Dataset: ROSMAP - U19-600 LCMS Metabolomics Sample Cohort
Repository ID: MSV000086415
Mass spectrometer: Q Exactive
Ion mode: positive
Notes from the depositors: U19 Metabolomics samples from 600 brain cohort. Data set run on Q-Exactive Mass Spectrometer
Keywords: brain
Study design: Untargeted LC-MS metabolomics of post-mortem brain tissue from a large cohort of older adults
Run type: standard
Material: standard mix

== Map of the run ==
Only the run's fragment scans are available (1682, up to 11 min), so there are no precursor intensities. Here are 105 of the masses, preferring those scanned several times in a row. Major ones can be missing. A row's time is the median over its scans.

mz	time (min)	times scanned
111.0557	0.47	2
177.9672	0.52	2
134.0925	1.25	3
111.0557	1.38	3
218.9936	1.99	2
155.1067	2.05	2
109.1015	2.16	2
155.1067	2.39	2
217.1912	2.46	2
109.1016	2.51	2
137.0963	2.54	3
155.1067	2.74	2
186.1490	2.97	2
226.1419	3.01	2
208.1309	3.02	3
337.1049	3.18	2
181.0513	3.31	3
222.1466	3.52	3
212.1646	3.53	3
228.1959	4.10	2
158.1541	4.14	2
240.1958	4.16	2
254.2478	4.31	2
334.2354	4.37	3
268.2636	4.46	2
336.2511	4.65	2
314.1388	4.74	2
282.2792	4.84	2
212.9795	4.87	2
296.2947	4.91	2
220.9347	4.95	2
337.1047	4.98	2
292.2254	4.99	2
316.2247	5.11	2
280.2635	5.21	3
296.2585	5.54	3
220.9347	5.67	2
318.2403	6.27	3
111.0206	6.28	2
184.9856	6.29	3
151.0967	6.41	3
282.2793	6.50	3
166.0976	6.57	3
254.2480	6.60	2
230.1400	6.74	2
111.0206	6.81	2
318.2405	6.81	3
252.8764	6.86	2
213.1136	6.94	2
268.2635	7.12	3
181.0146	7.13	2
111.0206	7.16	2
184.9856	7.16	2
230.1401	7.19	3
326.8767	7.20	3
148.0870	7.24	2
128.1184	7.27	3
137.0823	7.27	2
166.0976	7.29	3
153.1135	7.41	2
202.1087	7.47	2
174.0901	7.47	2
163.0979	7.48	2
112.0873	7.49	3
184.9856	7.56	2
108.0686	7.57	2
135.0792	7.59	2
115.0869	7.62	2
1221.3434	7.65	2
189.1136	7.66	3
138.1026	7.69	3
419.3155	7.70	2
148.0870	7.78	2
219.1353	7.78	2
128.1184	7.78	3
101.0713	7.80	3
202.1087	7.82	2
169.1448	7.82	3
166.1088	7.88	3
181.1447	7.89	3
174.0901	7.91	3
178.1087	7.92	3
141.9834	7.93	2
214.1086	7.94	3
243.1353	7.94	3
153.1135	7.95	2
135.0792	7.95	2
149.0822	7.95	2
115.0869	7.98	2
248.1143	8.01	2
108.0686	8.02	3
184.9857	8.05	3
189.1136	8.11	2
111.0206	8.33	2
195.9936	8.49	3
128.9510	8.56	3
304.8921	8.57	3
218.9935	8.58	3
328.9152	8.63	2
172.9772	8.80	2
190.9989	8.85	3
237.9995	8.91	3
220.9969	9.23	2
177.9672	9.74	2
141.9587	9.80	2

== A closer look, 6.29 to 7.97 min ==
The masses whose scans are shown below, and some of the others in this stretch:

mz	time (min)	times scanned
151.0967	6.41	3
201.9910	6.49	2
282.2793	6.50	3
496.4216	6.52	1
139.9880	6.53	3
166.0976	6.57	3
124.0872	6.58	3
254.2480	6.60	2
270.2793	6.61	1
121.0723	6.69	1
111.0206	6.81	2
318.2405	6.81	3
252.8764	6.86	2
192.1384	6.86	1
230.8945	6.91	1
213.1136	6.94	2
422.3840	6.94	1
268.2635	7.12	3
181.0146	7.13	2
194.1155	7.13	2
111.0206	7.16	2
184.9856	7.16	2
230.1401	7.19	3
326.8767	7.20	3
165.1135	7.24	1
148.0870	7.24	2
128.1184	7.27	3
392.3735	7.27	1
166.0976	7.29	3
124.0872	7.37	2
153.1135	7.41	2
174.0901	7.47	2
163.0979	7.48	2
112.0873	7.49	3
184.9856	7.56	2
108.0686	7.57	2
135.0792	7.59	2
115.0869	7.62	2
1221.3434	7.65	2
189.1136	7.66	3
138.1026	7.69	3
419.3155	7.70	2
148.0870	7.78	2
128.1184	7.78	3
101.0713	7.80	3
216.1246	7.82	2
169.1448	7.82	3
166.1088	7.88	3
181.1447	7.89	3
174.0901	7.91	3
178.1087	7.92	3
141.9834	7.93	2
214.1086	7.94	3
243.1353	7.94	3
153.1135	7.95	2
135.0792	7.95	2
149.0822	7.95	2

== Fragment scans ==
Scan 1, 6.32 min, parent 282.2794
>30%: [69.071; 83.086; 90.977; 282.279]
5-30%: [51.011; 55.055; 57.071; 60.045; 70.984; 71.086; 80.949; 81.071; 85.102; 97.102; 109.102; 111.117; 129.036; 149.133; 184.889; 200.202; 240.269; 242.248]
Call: The ion is C18H36NO+.
Peak assignments: 55.055 = C4H7+; 57.071 = C4H9+; 60.045 = C2H6NO+; 69.071 = C5H9+; 71.086 = C5H11+; 81.071 = C6H9+; 83.086 = C6H11+; 85.102 = C6H13+; 97.102 = C7H13+; 109.102 = C8H13+; 111.117 = C8H15+; 149.133 = C11H17+; 200.202 = C12H26NO+ loss of C6H10; 240.269 = C16H34N+ loss of C2H2O; 242.248 = C15H32NO+ loss of C3H4; 282.279 = C18H36NO+ (precursor)

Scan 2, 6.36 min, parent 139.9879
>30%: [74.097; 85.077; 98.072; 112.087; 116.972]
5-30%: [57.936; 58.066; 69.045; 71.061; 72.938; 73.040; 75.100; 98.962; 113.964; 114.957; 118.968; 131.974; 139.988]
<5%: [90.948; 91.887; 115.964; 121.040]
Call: Reads as inorganic or metal-containing ion. A better scan would help confirm this.

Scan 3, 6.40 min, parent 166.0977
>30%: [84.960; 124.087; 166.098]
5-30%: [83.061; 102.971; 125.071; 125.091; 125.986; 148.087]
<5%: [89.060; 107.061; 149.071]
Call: Likely formula C8H11N3O ([M+H]+, ion C8H12N3O+).
Peak assignments: 83.061 = C4H7N2+ loss of C4H5NO; 107.061 = C6H7N2+ loss of C2H5NO; 124.087 = C6H10N3+ loss of C2H2O; 125.071 = C6H9N2O+ loss of C2H3N; 148.087 = C8H10N3+ loss of H2O; 166.098 = C8H12N3O+ (precursor)
Chance of each structure for C8H11N3O [M+H]+: N-(2,4-diaminophenyl)acetamide, CC(=O)Nc1ccc(N)cc1N (0.08); CC(=O)Nc1cnc(C)nc1C (in silico) (0.05); N-(2,5-dimethylpyrimidin-4-yl)acetamide, CC(=O)Nc1nc(C)ncc1C (in silico) (0.03); other (0.84)

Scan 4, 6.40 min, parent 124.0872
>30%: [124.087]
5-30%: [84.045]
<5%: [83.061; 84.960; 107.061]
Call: Likely formula C6H9N3 ([M+H]+, ion C6H10N3+).

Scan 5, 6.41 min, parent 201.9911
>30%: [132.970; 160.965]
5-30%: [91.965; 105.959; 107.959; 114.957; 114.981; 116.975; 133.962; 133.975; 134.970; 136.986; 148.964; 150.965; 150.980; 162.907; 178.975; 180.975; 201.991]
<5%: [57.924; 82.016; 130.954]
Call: Reads as inorganic or metal-containing ion.

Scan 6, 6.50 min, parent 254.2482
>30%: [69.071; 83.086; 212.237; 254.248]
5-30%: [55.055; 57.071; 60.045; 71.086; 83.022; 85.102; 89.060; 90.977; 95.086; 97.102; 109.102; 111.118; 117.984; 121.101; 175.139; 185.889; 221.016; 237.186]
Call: The ion is C16H32NO+.
Peak assignments: 55.055 = C4H7+; 57.071 = C4H9+; 60.045 = C2H6NO+; 69.071 = C5H9+; 71.086 = C5H11+; 83.086 = C6H11+; 85.102 = C6H13+; 95.086 = C7H11+; 97.102 = C7H13+; 109.102 = C8H13+; 111.118 = C8H15+; 121.101 = C9H13+; 212.237 = C14H30N+ loss of C2H2O; 254.248 = C16H32NO+ (precursor)
Chance of each structure: N-[(Z)-tetradec-9-enyl]acetamide, CCCCC=CCCCCCCCCNC(C)=O as [M+H]+ (0.12); N-(3-hydroxytetradecan-2-yl)acetamide, CCCCCCCCCCCC(O)C(C)NC(C)=O as [M+H-H2O]+ (0.07); other (0.81)

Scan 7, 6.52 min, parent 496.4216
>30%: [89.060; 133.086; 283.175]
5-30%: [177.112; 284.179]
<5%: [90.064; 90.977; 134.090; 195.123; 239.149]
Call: Likely formula C26H54O7 ([M+NH4]+, ion C26H58NO7+). Class: Organooxygen compounds.
Peak assignments: 239.149 = C10H23O6+; 283.175 = C12H27O7+

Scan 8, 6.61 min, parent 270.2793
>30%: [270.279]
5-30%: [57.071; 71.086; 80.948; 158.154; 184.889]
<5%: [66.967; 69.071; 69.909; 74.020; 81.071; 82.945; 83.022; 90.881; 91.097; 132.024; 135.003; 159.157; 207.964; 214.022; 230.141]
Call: Likely formula C17H35NO ([M+H]+, ion C17H36NO+).
Peak assignments: 57.071 = C4H9+; 69.071 = C5H9+; 71.086 = C5H11+; 81.071 = C6H9+; 158.154 = C9H20NO+; 270.279 = C17H36NO+ (precursor)
Chance of each structure for C17H35NO [M+H]+: N,N-bis(2-ethylhexyl)formamide, CCCCC(CC)CN(C=O)CC(CC)CCCC (0.24); N-octylnonanamide, CCCCCCCCNC(=O)CCCCCCCC (0.06); N,N-dioctylformamide, CCCCCCCCN(C=O)CCCCCCCC (0.04); other (0.66)

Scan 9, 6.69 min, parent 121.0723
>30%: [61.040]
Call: Tentative composition C2H9N4O2+.

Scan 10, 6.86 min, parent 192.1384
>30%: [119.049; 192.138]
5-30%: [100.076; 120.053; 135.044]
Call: The ion is C12H18NO+. Class: Benzene and substituted derivatives.
Peak assignments: 100.076 = C5H10NO+ loss of C7H8; 119.049 = C8H7O+ loss of C4H11N; 192.138 = C12H18NO+ (precursor)

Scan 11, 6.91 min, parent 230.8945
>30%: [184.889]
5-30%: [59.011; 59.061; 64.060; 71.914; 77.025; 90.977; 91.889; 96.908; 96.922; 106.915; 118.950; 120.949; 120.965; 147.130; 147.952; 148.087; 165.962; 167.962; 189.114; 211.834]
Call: Reads as inorganic or metal-containing ion.

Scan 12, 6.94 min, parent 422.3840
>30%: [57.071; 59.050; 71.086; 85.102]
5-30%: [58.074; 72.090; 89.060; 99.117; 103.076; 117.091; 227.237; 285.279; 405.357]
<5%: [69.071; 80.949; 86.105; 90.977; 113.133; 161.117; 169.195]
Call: Likely formula C23H48O5 ([M+NH4]+, ion C23H52NO5+). Class: Organooxygen compounds.
Peak assignments: 57.071 = C4H9+; 59.050 = C3H7O+; 69.071 = C5H9+; 71.086 = C5H11+; 85.102 = C6H13+; 99.117 = C7H15+; 103.076 = C5H11O2+; 117.091 = C6H13O2+; 227.237 = C15H31O+
Chance of each structure for C23H48O5 [M+NH4]+: CCCCCCCCCCCCOCC(C)OCC(C)OCC(C)OCCO (in silico) (0.14); CCCCCCCCCCCCOCC(C)OCC(C)OCCOCC(C)O (in silico) (0.03); other (0.83)

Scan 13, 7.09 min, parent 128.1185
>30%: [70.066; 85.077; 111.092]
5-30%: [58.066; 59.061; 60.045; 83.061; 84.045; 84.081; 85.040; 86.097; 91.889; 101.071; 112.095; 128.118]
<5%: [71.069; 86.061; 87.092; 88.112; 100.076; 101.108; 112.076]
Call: The ion is C6H14N3+.
Peak assignments: 58.066 = C3H8N+ loss of C3H6N2; 59.061 = C2H7N2+ loss of C4H7N; 70.066 = C4H8N+ loss of C2H6N2; 83.061 = C4H7N2+ loss of C2H7N; 84.081 = C5H10N+ loss of CH4N2; 85.077 = C4H9N2+ loss of C2H5N; 86.097 = C5H12N+ loss of CH2N2; 87.092 = C4H11N2+ loss of C2H3N; 111.092 = C6H11N2+ loss of NH3; 128.118 = C6H14N3+ (precursor)
Chance of each structure for C6H13N3 [M+H]+: 2-(2-methyl-4,5-dihydroimidazol-1-yl)ethanamine, CC1=NCCN1CCN (0.10); other (0.90)

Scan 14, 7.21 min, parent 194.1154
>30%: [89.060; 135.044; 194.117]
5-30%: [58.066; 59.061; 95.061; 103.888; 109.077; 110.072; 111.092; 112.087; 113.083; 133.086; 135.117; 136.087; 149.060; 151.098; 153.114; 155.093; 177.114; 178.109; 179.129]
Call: The ion is C9H17NNaO2+. Another ion of the same compound would help confirm this.
Peak assignments: 58.066 = C3H8N+; 194.117 = C9H17NNaO2+ (precursor)

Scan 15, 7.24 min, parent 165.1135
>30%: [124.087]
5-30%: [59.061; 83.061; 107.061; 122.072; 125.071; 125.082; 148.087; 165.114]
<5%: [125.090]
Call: The ion is C8H13N4+.
Peak assignments: 59.061 = C2H7N2+; 83.061 = C4H7N2+ loss of C4H6N2; 107.061 = C6H7N2+ loss of C2H6N2; 122.072 = C6H8N3+ loss of C2H5N; 124.087 = C6H10N3+ loss of C2H3N; 125.082 = C5H9N4+ loss of C3H4; 148.087 = C8H10N3+ loss of NH3; 165.114 = C8H13N4+ (precursor)

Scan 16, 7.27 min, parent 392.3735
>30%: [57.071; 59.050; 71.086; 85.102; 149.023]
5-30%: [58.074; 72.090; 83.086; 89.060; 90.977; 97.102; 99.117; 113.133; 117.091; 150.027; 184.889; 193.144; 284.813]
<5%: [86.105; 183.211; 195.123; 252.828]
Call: Likely formula C22H46O4 ([M+NH4]+, ion C22H50NO4+). Class: Organooxygen compounds.
Peak assignments: 57.071 = C4H9+; 59.050 = C3H7O+; 71.086 = C5H11+; 83.086 = C6H11+; 85.102 = C6H13+; 97.102 = C7H13+; 99.117 = C7H15+; 113.133 = C8H17+; 117.091 = C6H13O2+; 183.211 = C13H27+; 193.144 = C9H21O4+
Chance of each structure for C22H46O4 [M+NH4]+: CCCCCCCCCCCCCOCC(C)OCC(C)OCC(C)O (in silico) (0.10); other (0.90)

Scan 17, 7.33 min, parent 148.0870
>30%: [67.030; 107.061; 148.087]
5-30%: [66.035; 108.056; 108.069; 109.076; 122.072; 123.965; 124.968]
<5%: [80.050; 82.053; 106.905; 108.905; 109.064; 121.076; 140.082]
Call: The ion is C8H10N3+.
Peak assignments: 66.035 = C4H4N+ loss of C4H6N2; 67.030 = C3H3N2+ loss of C5H7N; 107.061 = C6H7N2+ loss of C2H3N; 108.056 = C5H6N3+ loss of C3H4; 108.069 = C6H8N2+•; 109.076 = C6H9N2+ loss of C2HN; 121.076 = C7H9N2+ loss of HCN; 122.072 = C6H8N3+ loss of C2H2; 148.087 = C8H10N3+ (precursor)

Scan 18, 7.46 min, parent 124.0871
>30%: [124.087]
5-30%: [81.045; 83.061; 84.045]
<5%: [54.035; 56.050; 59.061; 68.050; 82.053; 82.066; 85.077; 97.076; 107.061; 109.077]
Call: The ion is C6H10N3+.
Peak assignments: 54.035 = C3H4N+ loss of C3H6N2; 56.050 = C3H6N+ loss of C3H4N2; 59.061 = C2H7N2+ loss of C4H3N; 68.050 = C4H6N+ loss of C2H4N2; 81.045 = C4H5N2+ loss of C2H5N; 82.066 = C5H8N+ loss of CH2N2; 83.061 = C4H7N2+ loss of C2H3N; 97.076 = C5H9N2+ loss of HCN; 107.061 = C6H7N2+ loss of NH3; 124.087 = C6H10N3+ (precursor)

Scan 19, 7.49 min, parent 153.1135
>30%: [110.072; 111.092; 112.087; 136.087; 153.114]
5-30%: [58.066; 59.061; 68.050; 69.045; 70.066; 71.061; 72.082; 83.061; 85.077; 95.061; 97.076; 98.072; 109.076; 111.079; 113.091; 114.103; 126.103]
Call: The ion is C7H13N4+.
Peak assignments: 58.066 = C3H8N+ loss of C4H5N3; 59.061 = C2H7N2+ loss of C5H6N2; 68.050 = C4H6N+ loss of C3H7N3; 69.045 = C3H5N2+ loss of C4H8N2; 70.066 = C4H8N+ loss of C3H5N3; 71.061 = C3H7N2+ loss of C4H6N2; 72.082 = C4H10N+ loss of C3H3N3; 83.061 = C4H7N2+ loss of C3H6N2; 85.077 = C4H9N2+ loss of C3H4N2; 95.061 = C5H7N2+ loss of C2H6N2; 97.076 = C5H9N2+ loss of C2H4N2; 98.072 = C4H8N3+ loss of C3H5N; 109.076 = C6H9N2+ loss of CH4N2; 110.072 = C5H8N3+ loss of C2H5N; 111.092 = C6H11N2+ loss of CH2N2; 112.087 = C5H10N3+ loss of C2H3N; 114.103 = C5H12N3+ loss of C2HN; 126.103 = C6H12N3+ loss of HCN; 136.087 = C7H10N3+ loss of NH3; 153.114 = C7H13N4+ (precursor)

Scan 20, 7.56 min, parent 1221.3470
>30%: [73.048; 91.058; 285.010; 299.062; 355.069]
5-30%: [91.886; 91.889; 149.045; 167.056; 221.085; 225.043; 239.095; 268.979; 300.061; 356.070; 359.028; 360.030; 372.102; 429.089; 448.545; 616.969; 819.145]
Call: Reads as siloxane background ion.

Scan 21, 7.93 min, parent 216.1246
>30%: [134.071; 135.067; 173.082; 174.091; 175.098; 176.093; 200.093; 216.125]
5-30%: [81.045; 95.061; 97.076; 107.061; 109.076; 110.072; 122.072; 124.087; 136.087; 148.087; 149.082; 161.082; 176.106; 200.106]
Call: The ion is C11H14N5+. A better scan would help confirm this.
Peak assignments: 81.045 = C4H5N2+; 95.061 = C5H7N2+; 97.076 = C5H9N2+; 107.061 = C6H7N2+; 109.076 = C6H9N2+; 110.072 = C5H8N3+; 122.072 = C6H8N3+ loss of C5H6N2; 124.087 = C6H10N3+ loss of C5H4N2; 134.071 = C7H8N3+ loss of C4H6N2; 135.067 = C6H7N4+ loss of C5H7N; 136.087 = C7H10N3+ loss of C4H4N2; 148.087 = C8H10N3+ loss of C3H4N2; 149.082 = C7H9N4+ loss of C4H5N; 161.082 = C8H9N4+ loss of C3H5N; 173.082 = C9H9N4+ loss of C2H5N; 174.091 = C9H10N4+•; 175.098 = C9H11N4+ loss of C2H3N; 176.093 = C8H10N5+ loss of C3H4; 176.106 = C9H12N4+•; 200.093 = C10H10N5+ loss of CH4; 200.106 = C11H12N4+•; 216.125 = C11H14N5+ (precursor)

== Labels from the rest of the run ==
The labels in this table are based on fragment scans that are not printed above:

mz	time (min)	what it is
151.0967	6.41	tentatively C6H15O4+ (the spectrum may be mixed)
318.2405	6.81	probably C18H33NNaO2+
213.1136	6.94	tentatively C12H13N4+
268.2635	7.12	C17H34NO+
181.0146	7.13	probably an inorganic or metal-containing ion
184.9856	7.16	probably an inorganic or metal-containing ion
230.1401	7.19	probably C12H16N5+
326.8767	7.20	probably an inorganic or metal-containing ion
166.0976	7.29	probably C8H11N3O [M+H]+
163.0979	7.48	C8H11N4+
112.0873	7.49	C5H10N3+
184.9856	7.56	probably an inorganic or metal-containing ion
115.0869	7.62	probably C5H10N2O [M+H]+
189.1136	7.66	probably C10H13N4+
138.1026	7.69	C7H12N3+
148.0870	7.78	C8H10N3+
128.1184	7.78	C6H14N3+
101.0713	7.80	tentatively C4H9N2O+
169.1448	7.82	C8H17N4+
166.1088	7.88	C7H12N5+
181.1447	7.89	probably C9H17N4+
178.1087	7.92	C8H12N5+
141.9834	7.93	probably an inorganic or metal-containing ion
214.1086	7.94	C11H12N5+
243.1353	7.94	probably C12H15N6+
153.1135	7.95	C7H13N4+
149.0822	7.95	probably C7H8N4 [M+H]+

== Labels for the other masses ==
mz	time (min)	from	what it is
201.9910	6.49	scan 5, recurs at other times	probably an inorganic or metal-containing ion (perhaps background, or a peak's tail)
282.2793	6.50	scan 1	C18H36NO+
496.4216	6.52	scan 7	probably C26H54O7 [M+NH4]+, in a PEG-type series, so probably a contaminant
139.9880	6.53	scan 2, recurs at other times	probably an inorganic or metal-containing ion (perhaps background, or a peak's tail)
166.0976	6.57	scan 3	probably C8H11N3O [M+H]+
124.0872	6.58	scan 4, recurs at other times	probably C6H9N3 [M+H]+ (perhaps background, or a peak's tail)
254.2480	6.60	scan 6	C16H32NO+
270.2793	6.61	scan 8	probably C17H35NO [M+H]+
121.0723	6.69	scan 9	tentatively C2H9N4O2+
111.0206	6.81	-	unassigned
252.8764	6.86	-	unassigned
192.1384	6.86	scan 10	C12H18NO+
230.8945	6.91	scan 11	probably an inorganic or metal-containing ion
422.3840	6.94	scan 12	probably C23H48O5 [M+NH4]+
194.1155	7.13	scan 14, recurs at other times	probably C9H17NNaO2+ (perhaps background, or a peak's tail)
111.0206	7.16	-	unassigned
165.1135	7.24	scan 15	C8H13N4+
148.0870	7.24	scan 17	C8H10N3+
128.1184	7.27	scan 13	C6H14N3+
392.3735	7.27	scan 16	probably C22H46O4 [M+NH4]+
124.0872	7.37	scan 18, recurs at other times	C6H10N3+ (perhaps background, or a peak's tail)
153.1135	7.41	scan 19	C7H13N4+
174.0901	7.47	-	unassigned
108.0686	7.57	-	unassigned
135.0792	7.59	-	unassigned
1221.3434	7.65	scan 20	probably a siloxane background ion
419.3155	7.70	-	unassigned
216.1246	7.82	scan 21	probably C11H14N5+
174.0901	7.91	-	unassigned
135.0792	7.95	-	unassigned